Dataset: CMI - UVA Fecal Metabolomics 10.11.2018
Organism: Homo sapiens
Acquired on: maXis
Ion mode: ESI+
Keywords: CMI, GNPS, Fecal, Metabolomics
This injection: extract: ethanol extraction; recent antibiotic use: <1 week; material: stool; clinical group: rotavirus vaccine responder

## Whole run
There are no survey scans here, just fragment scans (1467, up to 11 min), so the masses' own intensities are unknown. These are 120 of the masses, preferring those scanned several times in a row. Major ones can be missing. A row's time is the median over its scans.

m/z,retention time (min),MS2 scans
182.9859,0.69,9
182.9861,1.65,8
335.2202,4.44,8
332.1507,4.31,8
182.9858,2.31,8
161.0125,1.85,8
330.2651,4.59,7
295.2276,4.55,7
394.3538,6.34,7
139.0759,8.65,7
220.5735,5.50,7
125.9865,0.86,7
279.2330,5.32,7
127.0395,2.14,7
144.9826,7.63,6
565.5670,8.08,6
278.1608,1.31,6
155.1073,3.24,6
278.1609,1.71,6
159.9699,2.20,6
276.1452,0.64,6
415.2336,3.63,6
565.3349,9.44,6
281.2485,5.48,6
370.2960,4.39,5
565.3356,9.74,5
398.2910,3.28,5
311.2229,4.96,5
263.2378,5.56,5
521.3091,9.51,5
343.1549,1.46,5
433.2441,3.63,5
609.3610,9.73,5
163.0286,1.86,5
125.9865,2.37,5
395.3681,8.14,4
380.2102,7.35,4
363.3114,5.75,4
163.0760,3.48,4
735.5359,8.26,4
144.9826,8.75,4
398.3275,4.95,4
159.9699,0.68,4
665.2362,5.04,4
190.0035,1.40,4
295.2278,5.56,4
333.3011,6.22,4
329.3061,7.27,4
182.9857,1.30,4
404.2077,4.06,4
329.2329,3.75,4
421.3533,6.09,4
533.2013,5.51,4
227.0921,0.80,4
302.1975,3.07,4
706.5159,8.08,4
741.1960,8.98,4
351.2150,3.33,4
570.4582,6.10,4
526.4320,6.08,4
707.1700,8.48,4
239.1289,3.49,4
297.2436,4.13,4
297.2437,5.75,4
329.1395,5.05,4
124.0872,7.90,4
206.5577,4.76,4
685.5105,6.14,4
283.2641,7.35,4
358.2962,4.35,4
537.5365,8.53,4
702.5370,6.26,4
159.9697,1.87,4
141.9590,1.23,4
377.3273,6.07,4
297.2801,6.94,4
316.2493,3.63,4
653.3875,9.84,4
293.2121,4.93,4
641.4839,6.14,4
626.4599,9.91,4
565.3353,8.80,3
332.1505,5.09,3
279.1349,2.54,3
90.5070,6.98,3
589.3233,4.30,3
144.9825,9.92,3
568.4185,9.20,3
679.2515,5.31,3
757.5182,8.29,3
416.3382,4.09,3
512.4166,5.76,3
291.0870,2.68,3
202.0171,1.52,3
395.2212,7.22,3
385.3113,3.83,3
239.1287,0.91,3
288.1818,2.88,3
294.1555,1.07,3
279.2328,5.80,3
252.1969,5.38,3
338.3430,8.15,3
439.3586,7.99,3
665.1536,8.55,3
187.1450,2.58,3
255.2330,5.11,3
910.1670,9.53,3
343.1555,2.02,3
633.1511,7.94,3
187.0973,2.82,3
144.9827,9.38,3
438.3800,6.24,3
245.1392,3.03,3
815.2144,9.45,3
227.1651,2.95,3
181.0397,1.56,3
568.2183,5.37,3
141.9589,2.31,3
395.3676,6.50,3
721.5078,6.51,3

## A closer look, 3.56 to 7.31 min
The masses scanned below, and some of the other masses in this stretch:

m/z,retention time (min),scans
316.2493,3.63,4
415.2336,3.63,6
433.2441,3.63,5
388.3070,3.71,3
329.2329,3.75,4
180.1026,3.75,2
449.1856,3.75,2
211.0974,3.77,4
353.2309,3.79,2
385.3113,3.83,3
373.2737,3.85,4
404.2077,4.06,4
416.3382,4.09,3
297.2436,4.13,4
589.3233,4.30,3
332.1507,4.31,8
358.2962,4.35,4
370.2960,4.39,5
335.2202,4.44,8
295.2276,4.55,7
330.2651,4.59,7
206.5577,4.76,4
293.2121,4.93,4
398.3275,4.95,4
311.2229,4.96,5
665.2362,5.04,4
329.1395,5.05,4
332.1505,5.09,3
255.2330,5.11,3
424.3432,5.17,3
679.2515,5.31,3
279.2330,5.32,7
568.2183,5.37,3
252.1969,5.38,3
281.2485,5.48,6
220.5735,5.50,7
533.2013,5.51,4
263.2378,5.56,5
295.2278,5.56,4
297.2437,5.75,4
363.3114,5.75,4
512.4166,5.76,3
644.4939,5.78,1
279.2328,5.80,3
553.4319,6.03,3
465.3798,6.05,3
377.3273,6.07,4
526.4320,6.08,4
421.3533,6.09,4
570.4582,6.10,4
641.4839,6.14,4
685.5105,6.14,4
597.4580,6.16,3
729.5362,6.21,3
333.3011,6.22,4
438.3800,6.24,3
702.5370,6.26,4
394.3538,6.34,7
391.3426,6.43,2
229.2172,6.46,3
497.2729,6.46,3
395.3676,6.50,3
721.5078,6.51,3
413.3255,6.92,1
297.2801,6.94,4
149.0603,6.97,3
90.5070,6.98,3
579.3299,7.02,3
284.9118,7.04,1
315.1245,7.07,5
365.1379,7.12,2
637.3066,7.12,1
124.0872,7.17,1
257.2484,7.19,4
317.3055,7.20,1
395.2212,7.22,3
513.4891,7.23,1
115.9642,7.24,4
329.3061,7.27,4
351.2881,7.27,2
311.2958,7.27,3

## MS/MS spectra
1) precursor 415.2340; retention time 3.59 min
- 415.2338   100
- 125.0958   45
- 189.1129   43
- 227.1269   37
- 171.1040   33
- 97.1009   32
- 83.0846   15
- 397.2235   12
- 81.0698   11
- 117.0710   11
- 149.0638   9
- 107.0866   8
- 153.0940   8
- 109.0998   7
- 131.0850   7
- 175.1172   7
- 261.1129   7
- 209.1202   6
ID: Composition C21H35O8+; not identified further. A better scan would help confirm this. (p = 0.92).
Fragment ions:
  81.0698 C6H9+
  97.1009 C7H13+
  107.0866 C8H11+
  117.0710 C9H9+
  125.0958 C8H13O+
  131.0850 C10H11+
  189.1129 C9H17O4+
  397.2235 C21H33O7+
  415.2338 C21H35O8+ precursor

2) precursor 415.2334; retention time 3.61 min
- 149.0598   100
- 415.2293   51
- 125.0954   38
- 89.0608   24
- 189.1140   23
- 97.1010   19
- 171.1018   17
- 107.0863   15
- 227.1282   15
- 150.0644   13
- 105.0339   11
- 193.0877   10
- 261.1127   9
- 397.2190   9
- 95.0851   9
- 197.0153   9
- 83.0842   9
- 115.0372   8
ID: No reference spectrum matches. No confident formula. Low-mass fragments fit 107.0863 C8H11+, 97.1010 C7H13+, 95.0851 C7H11+.

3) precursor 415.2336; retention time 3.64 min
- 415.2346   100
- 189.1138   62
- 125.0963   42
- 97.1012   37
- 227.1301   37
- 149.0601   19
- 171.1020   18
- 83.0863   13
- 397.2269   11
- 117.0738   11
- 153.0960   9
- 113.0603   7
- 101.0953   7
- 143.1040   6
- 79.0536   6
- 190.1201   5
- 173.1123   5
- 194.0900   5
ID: Composition C21H35O8+; not identified further. A better scan would help confirm this.

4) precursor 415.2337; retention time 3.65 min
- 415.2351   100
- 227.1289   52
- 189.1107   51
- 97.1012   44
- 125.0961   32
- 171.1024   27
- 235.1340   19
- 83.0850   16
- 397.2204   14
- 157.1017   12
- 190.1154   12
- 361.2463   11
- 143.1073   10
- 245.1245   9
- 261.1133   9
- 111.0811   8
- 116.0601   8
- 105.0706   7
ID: Composition C21H35O8+; not identified further. A better scan would help confirm this. (p = 0.92).
Fragment ions:
  83.0850 C6H11+
  97.1012 C7H13+
  105.0706 C8H9+
  111.0811 C7H11O+
  125.0961 C8H13O+
  143.1073 C8H15O2+
  157.1017 C12H13+
  171.1024 C9H15O3+
  227.1289 C12H19O4+
  235.1340 C14H19O3+
  415.2351 C21H35O8+ precursor

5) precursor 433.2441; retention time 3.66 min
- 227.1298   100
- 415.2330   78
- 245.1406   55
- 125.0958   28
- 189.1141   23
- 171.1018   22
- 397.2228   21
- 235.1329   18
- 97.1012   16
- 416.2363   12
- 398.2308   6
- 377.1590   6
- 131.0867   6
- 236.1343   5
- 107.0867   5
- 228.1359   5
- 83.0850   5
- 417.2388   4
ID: Best ion formula, uncertain: C21H37O9+. A better scan would help confirm this.

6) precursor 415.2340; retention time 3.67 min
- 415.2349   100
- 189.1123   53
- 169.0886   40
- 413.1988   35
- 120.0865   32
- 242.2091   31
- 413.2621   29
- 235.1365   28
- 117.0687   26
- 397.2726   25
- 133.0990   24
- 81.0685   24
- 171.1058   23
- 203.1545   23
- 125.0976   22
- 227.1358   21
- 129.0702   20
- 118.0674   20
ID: Best ion formula, uncertain: C21H35O8+. Some main peaks are unassigned, so the spectrum may be mixed.

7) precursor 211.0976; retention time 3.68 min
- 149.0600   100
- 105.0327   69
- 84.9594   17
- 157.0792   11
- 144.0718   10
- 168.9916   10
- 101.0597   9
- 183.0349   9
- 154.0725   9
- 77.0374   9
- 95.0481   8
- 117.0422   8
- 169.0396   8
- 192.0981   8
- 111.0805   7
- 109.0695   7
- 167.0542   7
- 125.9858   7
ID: Best ion formula, uncertain: C11H15O4+.

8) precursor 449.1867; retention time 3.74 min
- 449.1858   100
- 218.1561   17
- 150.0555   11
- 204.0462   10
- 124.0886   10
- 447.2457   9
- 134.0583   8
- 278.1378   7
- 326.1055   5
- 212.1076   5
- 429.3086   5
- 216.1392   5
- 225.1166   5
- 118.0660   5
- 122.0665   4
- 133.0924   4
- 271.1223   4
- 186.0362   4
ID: Likely formula C21H28N4O5S ([M+H]+, ion C21H29N4O5S+). A better scan would help confirm this. (p = 0.75).
Fragment ions:
  118.0660 C8H8N+
  150.0555 C8H8NO2+
  216.1392 C14H18NO+
  271.1223 C11H19N4O2S+
  278.1378 C13H18N4O3+•
  449.1858 C21H29N4O5S+ precursor

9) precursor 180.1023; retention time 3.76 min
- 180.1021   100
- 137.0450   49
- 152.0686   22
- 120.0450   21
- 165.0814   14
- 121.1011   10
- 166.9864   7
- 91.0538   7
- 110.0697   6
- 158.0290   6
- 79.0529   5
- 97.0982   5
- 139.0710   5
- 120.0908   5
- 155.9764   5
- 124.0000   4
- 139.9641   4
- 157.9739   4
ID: Composition C10H14NO2+; not identified further. A better scan would help confirm this.

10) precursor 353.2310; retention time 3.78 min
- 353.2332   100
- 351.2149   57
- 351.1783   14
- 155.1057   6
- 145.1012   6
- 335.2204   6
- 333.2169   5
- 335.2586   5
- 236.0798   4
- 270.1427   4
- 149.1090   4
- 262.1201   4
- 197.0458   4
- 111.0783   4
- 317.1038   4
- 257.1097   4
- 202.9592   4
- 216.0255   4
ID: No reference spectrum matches. No confident formula. Low-mass fragments fit 145.1012 C11H13+.

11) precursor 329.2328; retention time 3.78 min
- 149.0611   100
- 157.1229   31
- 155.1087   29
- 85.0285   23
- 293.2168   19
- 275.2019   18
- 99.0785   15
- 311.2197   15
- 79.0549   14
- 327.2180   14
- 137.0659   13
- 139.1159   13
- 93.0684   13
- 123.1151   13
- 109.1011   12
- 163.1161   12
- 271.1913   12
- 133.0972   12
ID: Best ion formula, uncertain: C18H33O5+. (p = 0.55).
Fragment ions:
  79.0549 C6H7+
  85.0285 C4H5O2+
  109.1011 C8H13+
  149.0611 C9H9O2+
  157.1229 C9H17O2+
  271.1913 C15H27O4+
  275.2019 C18H27O2+
Candidates for C18H32O5 [M+H]+, with the chance of each:
  CCCCCC1CCCCCC(O)CC(O)C(O)C=CC(=O)O1, p=0.14
  12-(5-ethyloxolan-2-yl)-7,12-dihydroxydodec-9-enoic acid, CCC1CCC(C(O)CC=CCC(O)CCCCCC(=O)O)O1, p=0.04
  none of these, p=0.82

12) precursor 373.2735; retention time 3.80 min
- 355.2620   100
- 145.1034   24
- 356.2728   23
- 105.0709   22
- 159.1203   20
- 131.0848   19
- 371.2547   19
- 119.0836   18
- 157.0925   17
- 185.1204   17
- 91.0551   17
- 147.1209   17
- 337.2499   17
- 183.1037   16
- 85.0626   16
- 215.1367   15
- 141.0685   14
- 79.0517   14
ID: Composition C24H37O3+; not identified further. A better scan would help confirm this.

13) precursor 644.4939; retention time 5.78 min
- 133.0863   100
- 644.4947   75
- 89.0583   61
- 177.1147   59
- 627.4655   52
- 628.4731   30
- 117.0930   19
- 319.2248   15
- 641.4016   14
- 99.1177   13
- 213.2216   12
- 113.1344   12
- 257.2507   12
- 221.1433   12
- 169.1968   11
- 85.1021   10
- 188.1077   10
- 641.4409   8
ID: Best ion formula, uncertain: C32H70NO11+. Another ion of the same compound would help confirm this.

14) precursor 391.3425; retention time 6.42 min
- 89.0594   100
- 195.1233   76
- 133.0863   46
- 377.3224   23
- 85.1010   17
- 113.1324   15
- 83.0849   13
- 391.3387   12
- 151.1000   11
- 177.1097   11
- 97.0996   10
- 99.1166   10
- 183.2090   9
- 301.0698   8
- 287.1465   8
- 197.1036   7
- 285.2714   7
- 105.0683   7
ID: Likely formula C22H46O5 ([M+H]+, ion C22H47O5+). (p = 0.80). Class: Organooxygen compounds.
Fragment ions:
  83.0849 C6H11+
  85.1010 C6H13+
  99.1166 C7H15+
  113.1324 C8H17+
  195.1233 C8H19O5+
  391.3387 C22H47O5+ precursor
Candidates for C22H46O5 [M+H]+, with the chance of each:
  2-[2-[2-(2-tetradecoxyethoxy)ethoxy]ethoxy]ethanol, CCCCCCCCCCCCCCOCCOCCOCCOCCO, p=0.39
  2-[2-[2-(2-tetradecan-6-yloxyethoxy)ethoxy]ethoxy]ethanol, CCCCCCCCC(CCCCC)OCCOCCOCCOCCO, p=0.06
  2-[2-[2-(2-tetradecan-7-yloxyethoxy)ethoxy]ethoxy]ethanol, CCCCCCCC(CCCCCC)OCCOCCOCCOCCO, p=0.03
  none of these, p=0.52

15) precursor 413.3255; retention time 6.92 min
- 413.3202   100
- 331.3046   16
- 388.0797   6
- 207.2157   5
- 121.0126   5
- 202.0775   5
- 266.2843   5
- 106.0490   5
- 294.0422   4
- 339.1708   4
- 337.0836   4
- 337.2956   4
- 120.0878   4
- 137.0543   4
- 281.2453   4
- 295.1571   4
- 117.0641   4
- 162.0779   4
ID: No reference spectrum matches. No confident formula. Low-mass fragments fit 162.0779 C7H8N5+.

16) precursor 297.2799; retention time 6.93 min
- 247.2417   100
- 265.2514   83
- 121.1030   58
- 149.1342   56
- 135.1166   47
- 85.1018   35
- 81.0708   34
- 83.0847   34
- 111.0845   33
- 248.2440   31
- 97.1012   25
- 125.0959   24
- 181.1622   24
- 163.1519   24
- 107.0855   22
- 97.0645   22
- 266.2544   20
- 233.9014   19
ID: Composition C19H37O2+; not identified further. A better scan would help confirm this.

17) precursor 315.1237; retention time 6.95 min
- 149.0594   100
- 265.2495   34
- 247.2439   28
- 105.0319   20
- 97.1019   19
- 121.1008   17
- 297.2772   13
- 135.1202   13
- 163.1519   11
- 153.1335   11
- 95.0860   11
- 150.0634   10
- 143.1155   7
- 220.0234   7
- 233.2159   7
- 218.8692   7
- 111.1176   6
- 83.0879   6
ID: Likely formula C18H18O5 ([M+H]+, ion C18H19O5+). (p = 0.82).
Fragment ions:
  95.0860 C7H11+
  97.1019 C7H13+
  121.1008 C9H13+
  149.0594 C9H9O2+
Candidates for C18H18O5 [M+H]+, with the chance of each:
  Diethylene glycol dibenzoate, O=C(OCCOCCOC(=O)c1ccccc1)c1ccccc1, p=0.45
  none of these, p=0.55

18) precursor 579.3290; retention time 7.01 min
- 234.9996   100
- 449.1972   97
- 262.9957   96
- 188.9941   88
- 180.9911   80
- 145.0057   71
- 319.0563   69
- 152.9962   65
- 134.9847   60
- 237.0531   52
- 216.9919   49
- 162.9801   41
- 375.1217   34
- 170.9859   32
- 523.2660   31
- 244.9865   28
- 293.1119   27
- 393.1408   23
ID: Best ion formula, uncertain: C28H52O10P+. A better scan would help confirm this.

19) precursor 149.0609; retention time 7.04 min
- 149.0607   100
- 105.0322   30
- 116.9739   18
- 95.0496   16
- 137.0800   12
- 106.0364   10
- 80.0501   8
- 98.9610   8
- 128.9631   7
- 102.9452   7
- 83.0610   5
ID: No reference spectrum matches. No confident formula. Low-mass fragments fit 95.0496 C6H7O+, 83.0610 C4H7N2+, 80.0501 C5H6N+.

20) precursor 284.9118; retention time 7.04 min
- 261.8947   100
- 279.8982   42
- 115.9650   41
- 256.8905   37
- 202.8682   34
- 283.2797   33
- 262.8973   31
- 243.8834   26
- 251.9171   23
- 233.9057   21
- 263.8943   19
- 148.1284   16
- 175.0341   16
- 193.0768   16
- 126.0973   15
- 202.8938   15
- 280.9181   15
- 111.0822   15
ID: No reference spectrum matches. No confident formula.

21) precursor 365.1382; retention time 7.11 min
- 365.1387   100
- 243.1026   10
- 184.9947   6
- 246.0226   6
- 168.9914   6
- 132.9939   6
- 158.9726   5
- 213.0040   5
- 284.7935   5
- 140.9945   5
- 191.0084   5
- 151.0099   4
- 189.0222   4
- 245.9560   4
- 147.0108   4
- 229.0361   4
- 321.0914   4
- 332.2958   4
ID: Best ion formula, uncertain: C20H22NaO5+. Another ion of the same compound would help confirm this.

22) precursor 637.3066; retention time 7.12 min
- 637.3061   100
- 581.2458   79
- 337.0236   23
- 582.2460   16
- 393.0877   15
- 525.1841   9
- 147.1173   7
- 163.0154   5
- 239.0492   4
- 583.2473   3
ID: Best ion formula, uncertain: C33H51O8P2+. (p = 0.58).
Fragment ions:
  147.1173 C11H15+
  163.0154 C5H8O4P+
  337.0236 C11H15O8P2+
  393.0877 C15H23O8P2+
  581.2458 C29H43O8P2+
  637.3061 C33H51O8P2+ precursor
Candidates for C33H50O8P2 [M+H]+, with the chance of each:
  CC(C)(C)c1ccc(OP2(=O)OCC3(CO2)COP(=O)(Oc2ccc(C(C)(C)C)cc2C(C)(C)C)OC3)c(C(C)(C)C)c1, p=0.47
  none of these, p=0.53

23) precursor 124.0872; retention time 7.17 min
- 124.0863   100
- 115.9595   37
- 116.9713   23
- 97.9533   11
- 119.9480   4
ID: Best ion formula, uncertain: C6H10N3+.

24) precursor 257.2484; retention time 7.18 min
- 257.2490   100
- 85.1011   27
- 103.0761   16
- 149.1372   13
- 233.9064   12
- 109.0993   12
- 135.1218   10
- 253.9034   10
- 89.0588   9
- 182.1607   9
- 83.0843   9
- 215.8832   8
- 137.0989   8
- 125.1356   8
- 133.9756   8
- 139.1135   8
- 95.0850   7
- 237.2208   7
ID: Composition C16H33O2+; not identified further.

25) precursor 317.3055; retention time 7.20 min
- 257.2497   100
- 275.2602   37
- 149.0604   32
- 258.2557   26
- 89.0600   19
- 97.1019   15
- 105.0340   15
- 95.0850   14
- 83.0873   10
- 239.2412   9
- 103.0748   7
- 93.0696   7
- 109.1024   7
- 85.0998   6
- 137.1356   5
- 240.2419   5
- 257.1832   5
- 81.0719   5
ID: Composition C19H41O3+; not identified further. A better scan would help confirm this.

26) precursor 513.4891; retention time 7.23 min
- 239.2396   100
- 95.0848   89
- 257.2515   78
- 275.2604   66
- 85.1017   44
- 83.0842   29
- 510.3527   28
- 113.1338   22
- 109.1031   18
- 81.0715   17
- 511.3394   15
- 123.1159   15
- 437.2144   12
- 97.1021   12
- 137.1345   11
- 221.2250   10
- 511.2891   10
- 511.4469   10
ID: Composition C32H65O4+; not identified further. A better scan would help confirm this.

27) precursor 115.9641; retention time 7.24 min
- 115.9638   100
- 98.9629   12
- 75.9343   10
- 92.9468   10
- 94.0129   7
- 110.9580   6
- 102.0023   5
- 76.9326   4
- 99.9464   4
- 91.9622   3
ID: Likely inorganic or metal-containing ion. (p = 0.65)

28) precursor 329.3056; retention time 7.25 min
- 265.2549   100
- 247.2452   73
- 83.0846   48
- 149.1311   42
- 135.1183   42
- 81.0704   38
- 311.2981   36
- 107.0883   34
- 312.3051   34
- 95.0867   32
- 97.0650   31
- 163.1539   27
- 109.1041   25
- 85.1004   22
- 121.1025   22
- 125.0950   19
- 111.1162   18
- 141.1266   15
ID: Composition C20H41O3+; not identified further. A better scan would help confirm this.

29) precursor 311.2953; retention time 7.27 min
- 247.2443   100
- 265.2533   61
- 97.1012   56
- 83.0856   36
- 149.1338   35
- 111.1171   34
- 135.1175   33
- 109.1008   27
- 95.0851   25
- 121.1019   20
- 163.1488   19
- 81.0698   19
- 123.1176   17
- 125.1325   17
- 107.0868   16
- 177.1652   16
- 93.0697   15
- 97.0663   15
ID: Composition C20H39O2+; not identified further. (p = 1.00).
Fragment ions:
  81.0698 C6H9+
  83.0856 C6H11+
  93.0697 C7H9+
  95.0851 C7H11+
  97.1012 C7H13+
  107.0868 C8H11+
  109.1008 C8H13+
  111.1171 C8H15+
  121.1019 C9H13+
  123.1176 C9H15+
  125.1325 C9H17+
  135.1175 C10H15+
  149.1338 C11H17+
  163.1488 C12H19+
  265.2533 C18H33O+

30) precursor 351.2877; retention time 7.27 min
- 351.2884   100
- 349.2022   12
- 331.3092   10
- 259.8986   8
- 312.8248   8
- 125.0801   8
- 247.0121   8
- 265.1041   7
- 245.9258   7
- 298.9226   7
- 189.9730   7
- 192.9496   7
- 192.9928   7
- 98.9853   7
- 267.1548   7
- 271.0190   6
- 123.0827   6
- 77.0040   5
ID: Composition C20H40NaO3+; not identified further. Another ion of the same compound would help confirm this.

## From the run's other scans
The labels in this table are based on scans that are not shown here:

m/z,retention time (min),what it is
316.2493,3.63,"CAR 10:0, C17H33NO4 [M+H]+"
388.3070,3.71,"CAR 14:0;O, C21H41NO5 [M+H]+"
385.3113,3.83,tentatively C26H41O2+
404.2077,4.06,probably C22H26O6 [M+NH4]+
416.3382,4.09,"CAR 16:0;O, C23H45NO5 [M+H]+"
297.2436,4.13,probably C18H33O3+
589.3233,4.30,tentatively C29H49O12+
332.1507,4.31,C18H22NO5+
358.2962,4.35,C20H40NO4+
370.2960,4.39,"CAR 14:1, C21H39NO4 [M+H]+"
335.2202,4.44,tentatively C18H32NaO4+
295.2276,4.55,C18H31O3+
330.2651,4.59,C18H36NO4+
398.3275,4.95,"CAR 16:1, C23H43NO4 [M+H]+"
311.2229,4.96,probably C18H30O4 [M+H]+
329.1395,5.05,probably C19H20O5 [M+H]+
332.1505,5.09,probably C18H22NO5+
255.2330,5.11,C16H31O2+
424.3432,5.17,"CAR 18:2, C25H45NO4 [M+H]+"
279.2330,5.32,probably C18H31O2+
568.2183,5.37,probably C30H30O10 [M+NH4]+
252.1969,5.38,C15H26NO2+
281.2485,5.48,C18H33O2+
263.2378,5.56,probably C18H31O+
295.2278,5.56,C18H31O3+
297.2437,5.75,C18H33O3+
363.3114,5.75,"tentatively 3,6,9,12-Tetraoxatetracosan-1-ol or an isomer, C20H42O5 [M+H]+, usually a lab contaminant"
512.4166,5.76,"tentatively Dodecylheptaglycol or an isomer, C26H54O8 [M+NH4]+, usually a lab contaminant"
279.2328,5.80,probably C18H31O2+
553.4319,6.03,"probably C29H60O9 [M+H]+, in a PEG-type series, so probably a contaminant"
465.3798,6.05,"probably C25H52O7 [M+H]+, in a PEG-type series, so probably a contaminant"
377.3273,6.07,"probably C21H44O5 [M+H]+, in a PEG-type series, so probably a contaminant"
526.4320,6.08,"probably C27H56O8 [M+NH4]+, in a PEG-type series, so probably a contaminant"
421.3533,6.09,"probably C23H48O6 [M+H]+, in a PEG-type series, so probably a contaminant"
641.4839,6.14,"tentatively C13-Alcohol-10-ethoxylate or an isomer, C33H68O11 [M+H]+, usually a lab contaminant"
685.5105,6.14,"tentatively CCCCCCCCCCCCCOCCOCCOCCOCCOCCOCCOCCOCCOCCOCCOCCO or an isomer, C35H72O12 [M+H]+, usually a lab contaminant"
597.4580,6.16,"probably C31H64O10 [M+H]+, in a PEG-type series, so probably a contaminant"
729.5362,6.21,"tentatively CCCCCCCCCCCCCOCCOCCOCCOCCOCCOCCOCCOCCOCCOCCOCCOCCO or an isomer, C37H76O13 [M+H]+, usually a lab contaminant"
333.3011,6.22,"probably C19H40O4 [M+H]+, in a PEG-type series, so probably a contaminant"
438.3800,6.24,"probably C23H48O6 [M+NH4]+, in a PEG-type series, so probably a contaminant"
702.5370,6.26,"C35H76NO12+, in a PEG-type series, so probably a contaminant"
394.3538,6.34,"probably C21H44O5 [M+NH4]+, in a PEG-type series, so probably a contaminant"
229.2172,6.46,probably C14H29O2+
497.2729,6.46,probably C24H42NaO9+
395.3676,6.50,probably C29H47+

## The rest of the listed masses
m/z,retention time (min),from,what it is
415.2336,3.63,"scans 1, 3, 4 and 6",probably C21H35O8+
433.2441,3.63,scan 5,tentatively C21H37O9+
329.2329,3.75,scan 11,tentatively C18H33O5+
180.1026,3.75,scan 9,probably C10H14NO2+
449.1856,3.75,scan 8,probably C21H28N4O5S [M+H]+
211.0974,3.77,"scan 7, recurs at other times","tentatively C11H15O4+ (perhaps background, or a peak's tail)"
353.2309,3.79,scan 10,unassigned
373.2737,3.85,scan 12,probably C24H37O3+
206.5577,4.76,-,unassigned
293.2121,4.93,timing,probably [M+H-H2O]+ of the molecule that gives 311.2229 (C18H30O4)
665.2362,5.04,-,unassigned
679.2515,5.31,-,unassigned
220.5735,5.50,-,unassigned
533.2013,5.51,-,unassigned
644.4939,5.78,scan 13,tentatively C32H70NO11+
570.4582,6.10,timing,"probably [M+NH4]+ of the molecule that gives 553.4319 (C29H60O9), in a PEG-type series, so probably a contaminant"
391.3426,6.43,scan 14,probably C22H46O5 [M+H]+
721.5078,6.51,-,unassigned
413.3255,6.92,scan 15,unassigned
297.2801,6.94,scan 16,probably C19H37O2+
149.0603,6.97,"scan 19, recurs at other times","unassigned (perhaps background, or a peak's tail)"
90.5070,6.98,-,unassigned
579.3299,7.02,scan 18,tentatively C28H52O10P+
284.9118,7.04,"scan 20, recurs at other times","unassigned (perhaps background, or a peak's tail)"
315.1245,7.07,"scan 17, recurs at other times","probably C18H18O5 [M+H]+ (perhaps background, or a peak's tail)"
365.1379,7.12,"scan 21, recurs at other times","tentatively C20H22NaO5+ (perhaps background, or a peak's tail)"
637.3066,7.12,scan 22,tentatively C33H51O8P2+
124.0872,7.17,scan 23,tentatively C6H10N3+
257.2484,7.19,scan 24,probably C16H33O2+
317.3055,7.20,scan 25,probably C19H41O3+
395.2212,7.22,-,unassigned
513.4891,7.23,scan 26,probably C32H65O4+
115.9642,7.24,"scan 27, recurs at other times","probably an inorganic or metal-containing ion (perhaps background, or a peak's tail)"
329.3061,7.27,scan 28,probably C20H41O3+
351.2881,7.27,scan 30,probably C20H40NaO3+
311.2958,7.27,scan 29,C20H39O2+

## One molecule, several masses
- At 4.96 min, 2 masses probably come from one molecule, C18H30O4: 311.2229 [M+H]+ and 293.2121 [M+H-H2O]+.
- At 6.03 min, 2 masses probably come from one molecule, C29H60O9, in a PEG-type series, so probably a contaminant: 553.4319 [M+H]+ and 570.4582 [M+NH4]+.